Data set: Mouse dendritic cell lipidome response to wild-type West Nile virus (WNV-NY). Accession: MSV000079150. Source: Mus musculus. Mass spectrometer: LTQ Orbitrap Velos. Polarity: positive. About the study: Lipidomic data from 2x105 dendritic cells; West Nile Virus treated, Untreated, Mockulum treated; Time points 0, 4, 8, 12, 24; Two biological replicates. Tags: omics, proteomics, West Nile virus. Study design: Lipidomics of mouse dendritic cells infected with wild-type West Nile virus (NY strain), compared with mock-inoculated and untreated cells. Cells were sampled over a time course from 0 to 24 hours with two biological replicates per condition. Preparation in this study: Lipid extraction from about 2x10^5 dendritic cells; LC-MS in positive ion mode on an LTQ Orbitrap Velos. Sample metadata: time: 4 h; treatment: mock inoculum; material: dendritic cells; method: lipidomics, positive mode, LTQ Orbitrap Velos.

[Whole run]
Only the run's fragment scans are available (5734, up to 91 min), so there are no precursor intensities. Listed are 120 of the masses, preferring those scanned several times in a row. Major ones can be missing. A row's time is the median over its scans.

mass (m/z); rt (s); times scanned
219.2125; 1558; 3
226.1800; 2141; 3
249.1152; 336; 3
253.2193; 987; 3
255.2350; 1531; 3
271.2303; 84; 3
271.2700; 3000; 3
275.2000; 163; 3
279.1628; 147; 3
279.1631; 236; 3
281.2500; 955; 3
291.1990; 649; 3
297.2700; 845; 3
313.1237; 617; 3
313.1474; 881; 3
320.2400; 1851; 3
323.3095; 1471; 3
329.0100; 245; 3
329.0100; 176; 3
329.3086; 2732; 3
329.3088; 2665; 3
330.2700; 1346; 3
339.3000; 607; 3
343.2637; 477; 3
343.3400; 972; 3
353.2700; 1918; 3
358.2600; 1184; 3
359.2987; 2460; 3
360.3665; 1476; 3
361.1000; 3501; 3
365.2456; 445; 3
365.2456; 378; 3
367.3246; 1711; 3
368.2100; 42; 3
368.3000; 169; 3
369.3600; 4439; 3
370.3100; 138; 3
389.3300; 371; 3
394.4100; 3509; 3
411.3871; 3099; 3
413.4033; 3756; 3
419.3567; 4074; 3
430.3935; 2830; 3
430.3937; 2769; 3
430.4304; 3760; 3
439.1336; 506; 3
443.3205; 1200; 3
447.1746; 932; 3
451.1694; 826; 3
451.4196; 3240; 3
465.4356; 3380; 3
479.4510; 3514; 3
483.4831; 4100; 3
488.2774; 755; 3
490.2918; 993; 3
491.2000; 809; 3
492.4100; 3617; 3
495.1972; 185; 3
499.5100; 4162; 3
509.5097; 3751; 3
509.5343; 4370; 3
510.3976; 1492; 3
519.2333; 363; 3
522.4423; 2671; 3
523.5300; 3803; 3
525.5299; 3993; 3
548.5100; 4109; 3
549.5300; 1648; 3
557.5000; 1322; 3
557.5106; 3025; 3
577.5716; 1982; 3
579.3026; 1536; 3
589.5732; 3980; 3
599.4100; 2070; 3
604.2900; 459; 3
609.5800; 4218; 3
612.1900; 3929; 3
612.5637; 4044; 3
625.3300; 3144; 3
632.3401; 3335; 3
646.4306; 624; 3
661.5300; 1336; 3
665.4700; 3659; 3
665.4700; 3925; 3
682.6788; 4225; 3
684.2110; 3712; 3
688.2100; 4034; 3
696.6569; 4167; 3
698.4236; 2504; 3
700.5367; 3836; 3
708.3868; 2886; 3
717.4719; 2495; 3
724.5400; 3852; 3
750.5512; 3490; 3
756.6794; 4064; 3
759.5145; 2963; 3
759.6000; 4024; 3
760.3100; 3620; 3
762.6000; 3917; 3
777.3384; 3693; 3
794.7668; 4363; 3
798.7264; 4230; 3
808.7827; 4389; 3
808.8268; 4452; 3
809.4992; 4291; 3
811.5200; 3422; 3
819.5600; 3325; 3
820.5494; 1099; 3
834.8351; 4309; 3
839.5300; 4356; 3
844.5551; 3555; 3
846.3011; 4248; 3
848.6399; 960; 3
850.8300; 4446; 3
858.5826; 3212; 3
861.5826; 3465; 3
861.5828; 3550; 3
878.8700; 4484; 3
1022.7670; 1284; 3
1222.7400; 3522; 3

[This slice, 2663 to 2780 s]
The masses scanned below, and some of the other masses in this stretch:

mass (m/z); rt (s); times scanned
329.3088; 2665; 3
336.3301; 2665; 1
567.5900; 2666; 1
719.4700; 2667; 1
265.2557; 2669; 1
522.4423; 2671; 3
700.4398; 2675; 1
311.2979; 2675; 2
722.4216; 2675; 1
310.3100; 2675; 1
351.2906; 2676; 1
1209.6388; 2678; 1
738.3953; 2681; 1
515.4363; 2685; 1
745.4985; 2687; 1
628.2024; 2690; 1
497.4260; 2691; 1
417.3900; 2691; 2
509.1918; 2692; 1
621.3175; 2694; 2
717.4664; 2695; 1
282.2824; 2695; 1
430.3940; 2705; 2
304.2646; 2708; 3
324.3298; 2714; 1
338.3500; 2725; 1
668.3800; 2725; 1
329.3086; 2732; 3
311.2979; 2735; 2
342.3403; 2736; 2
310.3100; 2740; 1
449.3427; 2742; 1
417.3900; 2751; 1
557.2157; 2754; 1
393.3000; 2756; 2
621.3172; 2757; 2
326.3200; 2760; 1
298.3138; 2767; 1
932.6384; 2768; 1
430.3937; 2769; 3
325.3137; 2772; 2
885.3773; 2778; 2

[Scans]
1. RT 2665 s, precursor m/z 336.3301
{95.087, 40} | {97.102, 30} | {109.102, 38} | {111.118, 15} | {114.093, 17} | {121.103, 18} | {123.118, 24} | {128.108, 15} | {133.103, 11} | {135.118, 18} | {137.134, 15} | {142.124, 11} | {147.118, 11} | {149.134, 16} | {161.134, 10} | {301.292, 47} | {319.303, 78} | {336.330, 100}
Best ion formula, uncertain: C22H42NO+. Estimated probability 0.79.
Assigned peaks: 95.087: C7H11+; 97.102: C7H13+; 109.102: C8H13+; 111.118: C8H15+; 114.093: C6H12NO+; 121.103: C9H13+; 123.118: C9H15+; 128.108: C7H14NO+; 133.103: C10H13+; 135.118: C10H15+; 137.134: C10H17+; 142.124: C8H16NO+; 147.118: C11H15+; 149.134: C11H17+; 161.134: C12H17+; 301.292: C22H37+ loss of H2O + NH3; 319.303: C22H39O+ loss of NH3; 336.330: C22H42NO+ precursor

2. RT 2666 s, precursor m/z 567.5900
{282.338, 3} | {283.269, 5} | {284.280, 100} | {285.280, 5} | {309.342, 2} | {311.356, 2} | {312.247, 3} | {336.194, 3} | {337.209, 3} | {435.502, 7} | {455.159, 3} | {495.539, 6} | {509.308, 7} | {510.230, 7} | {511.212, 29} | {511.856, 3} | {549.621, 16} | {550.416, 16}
Best ion formula, uncertain: C36H75N2O2+. This scan alone may not settle the call.

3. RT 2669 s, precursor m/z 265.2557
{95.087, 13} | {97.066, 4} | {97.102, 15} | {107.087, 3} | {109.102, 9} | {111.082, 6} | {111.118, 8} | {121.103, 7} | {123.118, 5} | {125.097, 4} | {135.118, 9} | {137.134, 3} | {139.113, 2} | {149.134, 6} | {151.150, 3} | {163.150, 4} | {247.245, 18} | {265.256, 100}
The ion is C18H33O+. Estimated probability 1.00. Class: Fatty Acyls.
Assigned peaks: 95.087: C7H11+; 97.066: C6H9O+; 97.102: C7H13+; 107.087: C8H11+; 109.102: C8H13+; 111.082: C7H11O+; 111.118: C8H15+; 121.103: C9H13+; 123.118: C9H15+; 125.097: C8H13O+; 135.118: C10H15+; 137.134: C10H17+; 139.113: C9H15O+; 149.134: C11H17+; 151.150: C11H19+; 163.150: C12H19+; 247.245: C18H31+ loss of H2O; 265.256: C18H33O+ precursor

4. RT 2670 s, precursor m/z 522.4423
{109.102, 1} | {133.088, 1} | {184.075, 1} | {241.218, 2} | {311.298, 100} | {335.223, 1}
The ion is C28H60NO7+.

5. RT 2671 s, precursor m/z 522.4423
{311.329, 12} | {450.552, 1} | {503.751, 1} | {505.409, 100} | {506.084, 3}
The ion is C28H60NO7+. This scan alone may not settle the call.

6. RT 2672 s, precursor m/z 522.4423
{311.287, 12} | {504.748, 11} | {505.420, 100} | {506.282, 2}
Best ion formula, uncertain: C29H56N5O3+. Estimated probability 0.54.
Ranked candidates for C29H52N4O3 [M+NH4]+: CC(CCC(=O)NCCCCNC(=N)N)C1CCC2C3CCC4CC(O)CCC4(C)C3CC(O)C12C (in silico) 0.12; none of these 0.88
Assigned peaks: 505.420: C29H53N4O3+ loss of NH3

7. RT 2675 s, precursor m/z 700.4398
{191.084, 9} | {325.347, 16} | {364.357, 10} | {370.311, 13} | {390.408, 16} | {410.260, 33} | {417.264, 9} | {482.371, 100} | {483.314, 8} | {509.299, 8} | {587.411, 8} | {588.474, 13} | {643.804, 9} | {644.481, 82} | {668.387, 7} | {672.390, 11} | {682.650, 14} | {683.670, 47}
Best ion formula, uncertain: C42H58N3O6+. Another ion of the same compound would help confirm this.

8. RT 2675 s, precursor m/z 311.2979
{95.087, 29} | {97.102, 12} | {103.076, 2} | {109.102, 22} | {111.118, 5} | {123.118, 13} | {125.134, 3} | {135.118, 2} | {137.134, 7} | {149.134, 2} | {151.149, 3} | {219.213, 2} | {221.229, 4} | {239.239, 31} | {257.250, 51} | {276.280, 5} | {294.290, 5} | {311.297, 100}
The ion is C20H39O2+. Estimated probability 0.98.
Assigned peaks: 95.087: C7H11+; 97.102: C7H13+; 103.076: C5H11O2+; 109.102: C8H13+; 111.118: C8H15+; 123.118: C9H15+; 125.134: C9H17+; 135.118: C10H15+; 137.134: C10H17+; 149.134: C11H17+; 151.149: C11H19+; 221.229: C16H29+ loss of C4H10O2; 239.239: C16H31O+ loss of C4H8O; 257.250: C16H33O2+ loss of C4H6; 311.297: C20H39O2+ precursor

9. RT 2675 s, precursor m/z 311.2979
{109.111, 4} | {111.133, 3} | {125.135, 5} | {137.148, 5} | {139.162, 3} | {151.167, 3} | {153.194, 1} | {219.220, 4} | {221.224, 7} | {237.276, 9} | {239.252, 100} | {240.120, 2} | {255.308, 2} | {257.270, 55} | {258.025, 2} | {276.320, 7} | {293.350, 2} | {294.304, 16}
The ion is C20H39O2+. This scan alone may not settle the call. Much of the strong signal is not assigned to this ion.

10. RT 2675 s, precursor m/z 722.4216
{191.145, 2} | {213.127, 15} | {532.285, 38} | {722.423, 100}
Ion C42H57N3NaO6+, likely [M+Na]+ of C42H57N3O6; structure open. Estimated probability 0.89. Class: Benzene and substituted derivatives.
Assigned peaks: 191.145: C13H19O+; 213.127: C13H18NaO+; 722.423: C42H57N3NaO6+ precursor

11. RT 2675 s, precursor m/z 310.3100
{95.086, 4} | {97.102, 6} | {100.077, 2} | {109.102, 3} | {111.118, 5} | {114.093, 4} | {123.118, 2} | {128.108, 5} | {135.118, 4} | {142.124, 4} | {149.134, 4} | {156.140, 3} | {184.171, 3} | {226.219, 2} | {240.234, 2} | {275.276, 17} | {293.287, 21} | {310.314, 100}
By mass alone: 123.118 C9H15+, 111.118 C8H15+, 109.102 C8H13+, 97.102 C7H13+, 95.086 C7H11+.

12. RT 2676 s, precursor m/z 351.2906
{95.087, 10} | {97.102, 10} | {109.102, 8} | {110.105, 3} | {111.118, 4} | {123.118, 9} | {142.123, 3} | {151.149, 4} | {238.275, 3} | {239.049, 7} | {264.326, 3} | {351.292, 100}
Best ion formula, uncertain: C22H39O3+. Estimated probability 0.51.
Ranked candidates for C22H38O3 [M+H]+: 3-[(E)-octadec-1-enyl]oxolane-2,5-dione, CCCCCCCCCCCCCCCCC=CC1CC(=O)OC1=O 0.46; none of these 0.54
Assigned peaks: 95.087: C7H11+; 97.102: C7H13+; 109.102: C8H13+; 111.118: C8H15+; 123.118: C9H15+; 151.149: C11H19+; 351.292: C22H39O3+ precursor

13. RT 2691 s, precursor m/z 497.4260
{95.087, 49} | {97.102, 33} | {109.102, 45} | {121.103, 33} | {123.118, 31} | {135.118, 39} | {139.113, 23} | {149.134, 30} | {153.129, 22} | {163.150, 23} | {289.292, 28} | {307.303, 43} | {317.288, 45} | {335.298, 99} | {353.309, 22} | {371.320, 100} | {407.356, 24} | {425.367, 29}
Tentative formulas, best first: C30H57O5+ 0.52. The first would be C30H56O5 as [M+H]+. Assuming C30H57O5+: assigned product ions: 425.367 C26H49O4+, 407.356 C26H47O3+, 371.320 C22H43O4+, 353.309 C22H41O3+, 335.298 C22H39O2+, 307.303 C21H39O+, 289.292 C21H37+, 163.150 C12H19+, 153.129 C10H17O+, 149.134 C11H17+, 139.113 C9H15O+, 135.118 C10H15+, 123.118 C9H15+, 121.103 C9H13+, 109.102 C8H13+, 97.102 C7H13+, 95.087 C7H11+.

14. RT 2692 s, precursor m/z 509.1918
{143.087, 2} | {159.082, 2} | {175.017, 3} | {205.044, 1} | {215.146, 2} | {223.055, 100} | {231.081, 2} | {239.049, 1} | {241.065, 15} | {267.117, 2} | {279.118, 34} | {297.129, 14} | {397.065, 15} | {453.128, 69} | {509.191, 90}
Likely metal adduct ion. Estimated probability 0.66.

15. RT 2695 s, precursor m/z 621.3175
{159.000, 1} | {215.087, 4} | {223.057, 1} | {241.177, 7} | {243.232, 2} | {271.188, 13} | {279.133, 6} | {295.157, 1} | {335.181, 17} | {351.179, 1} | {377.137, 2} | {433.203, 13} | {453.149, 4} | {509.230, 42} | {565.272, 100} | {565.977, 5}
The ion is C33H51O7P2+. This scan alone may not settle the call.

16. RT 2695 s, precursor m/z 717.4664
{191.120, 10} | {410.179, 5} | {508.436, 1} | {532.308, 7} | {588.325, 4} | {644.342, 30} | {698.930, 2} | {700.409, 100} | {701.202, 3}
Best ion formula, uncertain: C42H61N4O6+. Another ion of the same compound would help confirm this. Much of the strong signal is not assigned to this ion.

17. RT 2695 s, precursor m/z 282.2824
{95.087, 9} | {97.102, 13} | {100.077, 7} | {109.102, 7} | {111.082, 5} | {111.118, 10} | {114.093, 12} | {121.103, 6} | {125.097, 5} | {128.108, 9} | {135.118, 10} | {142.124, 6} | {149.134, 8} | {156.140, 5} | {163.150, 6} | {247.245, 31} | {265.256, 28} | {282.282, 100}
A weak lead: FA 18:1 amide, C18H35NO, [M+H]+. Estimated probability 0.53.
Assigned peaks: 95.087: C7H11+; 97.102: C7H13+; 100.077: C5H10NO+; 109.102: C8H13+; 111.082: C7H11O+; 111.118: C8H15+; 114.093: C6H12NO+; 121.103: C9H13+; 125.097: C8H13O+; 128.108: C7H14NO+; 135.118: C10H15+; 142.124: C8H16NO+; 149.134: C11H17+; 156.140: C9H18NO+; 247.245: C18H31+ loss of H2O + NH3; 265.256: C18H33O+ loss of NH3; 282.282: C18H36NO+ precursor

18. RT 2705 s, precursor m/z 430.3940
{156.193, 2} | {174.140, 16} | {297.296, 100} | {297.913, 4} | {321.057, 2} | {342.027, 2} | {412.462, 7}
The ion is C25H52NO4+. This scan alone may not settle the call. Much of the strong signal is not assigned to this ion.

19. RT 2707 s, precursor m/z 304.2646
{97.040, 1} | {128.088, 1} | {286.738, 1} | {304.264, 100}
Best ion formula, uncertain: C18H35NNaO+. Another ion of the same compound would help confirm this.

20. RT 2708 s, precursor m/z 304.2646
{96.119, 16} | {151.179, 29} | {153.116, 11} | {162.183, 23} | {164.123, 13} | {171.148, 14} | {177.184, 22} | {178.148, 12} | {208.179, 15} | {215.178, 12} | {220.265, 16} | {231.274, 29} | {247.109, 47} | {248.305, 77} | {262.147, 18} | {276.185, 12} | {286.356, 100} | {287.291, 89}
The ion is C18H35NNaO+. Another ion of the same compound would help confirm this.

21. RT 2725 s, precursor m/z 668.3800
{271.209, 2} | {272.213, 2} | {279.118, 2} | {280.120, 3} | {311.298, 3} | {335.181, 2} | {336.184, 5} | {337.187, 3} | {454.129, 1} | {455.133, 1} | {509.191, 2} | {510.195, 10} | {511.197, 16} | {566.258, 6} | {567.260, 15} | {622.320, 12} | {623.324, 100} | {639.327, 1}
Tentative formulas, best first: C31H59NO12P+ 0.08. Losses from the precursor: C2H7N to 623.324.

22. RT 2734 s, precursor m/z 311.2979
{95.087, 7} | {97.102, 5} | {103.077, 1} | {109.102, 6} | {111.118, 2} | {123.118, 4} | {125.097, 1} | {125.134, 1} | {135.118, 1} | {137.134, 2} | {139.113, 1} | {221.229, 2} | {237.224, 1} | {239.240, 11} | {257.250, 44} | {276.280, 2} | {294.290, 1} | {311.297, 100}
The ion is C20H39O2+. Estimated probability 0.98.
Assigned peaks: 95.087: C7H11+; 97.102: C7H13+; 109.102: C8H13+; 123.118: C9H15+; 137.134: C10H17+; 239.240: C16H31O+ loss of C4H8O; 257.250: C16H33O2+ loss of C4H6; 311.297: C20H39O2+ precursor

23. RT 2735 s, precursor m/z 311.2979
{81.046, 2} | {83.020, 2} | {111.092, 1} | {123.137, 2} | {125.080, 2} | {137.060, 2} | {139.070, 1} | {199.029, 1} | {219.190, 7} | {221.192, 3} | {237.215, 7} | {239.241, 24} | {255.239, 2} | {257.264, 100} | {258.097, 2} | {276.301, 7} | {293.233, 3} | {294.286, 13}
The ion is C20H39O2+. This scan alone may not settle the call.

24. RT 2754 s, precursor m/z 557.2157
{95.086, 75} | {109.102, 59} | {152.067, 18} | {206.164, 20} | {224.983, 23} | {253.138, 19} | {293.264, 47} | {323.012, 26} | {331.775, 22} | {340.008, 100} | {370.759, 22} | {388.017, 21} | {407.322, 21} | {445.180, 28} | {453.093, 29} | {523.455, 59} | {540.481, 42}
By mass alone: 109.102 C8H13+, 95.086 C7H11+.

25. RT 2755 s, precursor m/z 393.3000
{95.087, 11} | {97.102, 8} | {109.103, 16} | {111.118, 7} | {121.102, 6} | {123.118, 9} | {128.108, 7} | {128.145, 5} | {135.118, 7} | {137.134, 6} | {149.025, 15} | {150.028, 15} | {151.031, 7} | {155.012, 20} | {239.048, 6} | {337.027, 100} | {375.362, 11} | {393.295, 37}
By mass alone: 137.134 C10H17+, 135.118 C10H15+, 128.145 C8H18N+, 123.118 C9H15+, 121.102 C9H13+, 111.118 C8H15+, 109.103 C8H13+, 97.102 C7H13+, 95.087 C7H11+.

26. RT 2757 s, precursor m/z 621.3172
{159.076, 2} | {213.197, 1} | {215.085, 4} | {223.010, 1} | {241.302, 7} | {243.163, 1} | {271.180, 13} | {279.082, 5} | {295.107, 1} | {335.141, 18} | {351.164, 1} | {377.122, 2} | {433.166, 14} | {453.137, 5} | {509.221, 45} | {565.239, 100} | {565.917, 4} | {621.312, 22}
The ion is C33H51O7P2+. This scan alone may not settle the call.

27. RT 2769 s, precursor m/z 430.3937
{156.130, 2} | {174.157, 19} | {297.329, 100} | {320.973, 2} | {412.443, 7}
The ion is C25H52NO4+. This scan alone may not settle the call. Much of the strong signal is not assigned to this ion.

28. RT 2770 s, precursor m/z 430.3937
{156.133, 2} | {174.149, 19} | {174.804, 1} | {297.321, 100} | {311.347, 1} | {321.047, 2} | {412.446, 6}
Best ion formula, uncertain: C25H52NO4+.

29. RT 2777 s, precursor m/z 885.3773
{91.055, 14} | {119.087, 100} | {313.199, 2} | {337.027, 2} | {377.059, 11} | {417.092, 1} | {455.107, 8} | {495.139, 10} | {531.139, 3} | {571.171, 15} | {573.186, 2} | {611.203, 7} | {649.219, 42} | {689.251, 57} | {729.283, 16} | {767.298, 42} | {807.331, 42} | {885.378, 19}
Ion C53H59O8P2+, likely [M+H]+ of C53H58O8P2; structure open. Estimated probability 0.74.
Ranked candidates for C53H58O8P2 [M+H]+: CC(C)(c1ccccc1)c1ccc(OP2(=O)OCC3(CO2)COP(=O)(Oc2ccc(C(C)(C)c4ccccc4)cc2C(C)(C)c2ccccc2)OC3)c(C(C)(C)c2ccccc2)c1 0.54; none of these 0.46
Assigned peaks: 91.055: C7H7+; 119.087: C9H11+; 729.283: C41H47O8P2+; 807.331: C47H53O8P2+ loss of C6H6; 885.378: C53H59O8P2+ precursor

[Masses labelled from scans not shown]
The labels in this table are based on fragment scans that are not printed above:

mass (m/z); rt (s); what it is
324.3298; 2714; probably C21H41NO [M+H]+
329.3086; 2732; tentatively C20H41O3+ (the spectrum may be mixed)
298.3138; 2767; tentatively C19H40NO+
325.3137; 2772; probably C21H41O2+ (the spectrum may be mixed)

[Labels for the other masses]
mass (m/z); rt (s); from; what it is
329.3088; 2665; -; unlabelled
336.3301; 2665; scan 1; tentatively C22H42NO+
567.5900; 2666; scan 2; tentatively C36H75N2O2+
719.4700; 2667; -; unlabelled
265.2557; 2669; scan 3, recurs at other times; C18H33O+ (perhaps background, or a peak's tail)
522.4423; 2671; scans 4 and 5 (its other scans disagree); probably C28H60NO7+
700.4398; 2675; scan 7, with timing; probably [M+H]+ of the molecule that gives 722.4216 (C42H57N3O6)
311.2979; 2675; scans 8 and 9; C20H39O2+
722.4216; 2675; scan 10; probably C42H57N3O6 [M+Na]+
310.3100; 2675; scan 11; unlabelled
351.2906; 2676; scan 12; tentatively C22H39O3+
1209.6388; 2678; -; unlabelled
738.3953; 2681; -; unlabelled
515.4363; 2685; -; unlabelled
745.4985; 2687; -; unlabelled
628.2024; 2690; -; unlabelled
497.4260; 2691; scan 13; unlabelled
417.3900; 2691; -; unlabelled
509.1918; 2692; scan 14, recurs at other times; probably a metal adduct ion (perhaps background, or a peak's tail)
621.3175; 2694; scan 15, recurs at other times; probably C33H51O7P2+ (perhaps background, or a peak's tail)
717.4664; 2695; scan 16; tentatively C42H61N4O6+ (the spectrum may be mixed)
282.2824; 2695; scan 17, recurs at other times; tentatively FA 18:1 amide, C18H35NO [M+H]+, usually a lab contaminant (perhaps background, or a peak's tail)
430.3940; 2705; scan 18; probably C25H52NO4+ (the spectrum may be mixed)
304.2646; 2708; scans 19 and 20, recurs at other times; tentatively C18H35NNaO+ (perhaps background, or a peak's tail)
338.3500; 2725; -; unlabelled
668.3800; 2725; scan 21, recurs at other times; unlabelled (perhaps background, or a peak's tail)
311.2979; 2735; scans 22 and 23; C20H39O2+
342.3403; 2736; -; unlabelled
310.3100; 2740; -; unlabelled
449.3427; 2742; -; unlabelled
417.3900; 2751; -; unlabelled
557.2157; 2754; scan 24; unlabelled
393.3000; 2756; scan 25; unlabelled
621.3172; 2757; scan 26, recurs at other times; probably C33H51O7P2+ (perhaps background, or a peak's tail)
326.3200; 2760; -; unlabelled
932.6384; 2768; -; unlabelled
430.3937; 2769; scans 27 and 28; probably C25H52NO4+ (the spectrum may be mixed)
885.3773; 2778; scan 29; probably C53H58O8P2 [M+H]+

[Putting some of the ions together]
- At 2675 s, 2 masses probably come from one molecule, C42H57N3O6: 722.4216 [M+Na]+ and 700.4398 [M+H]+.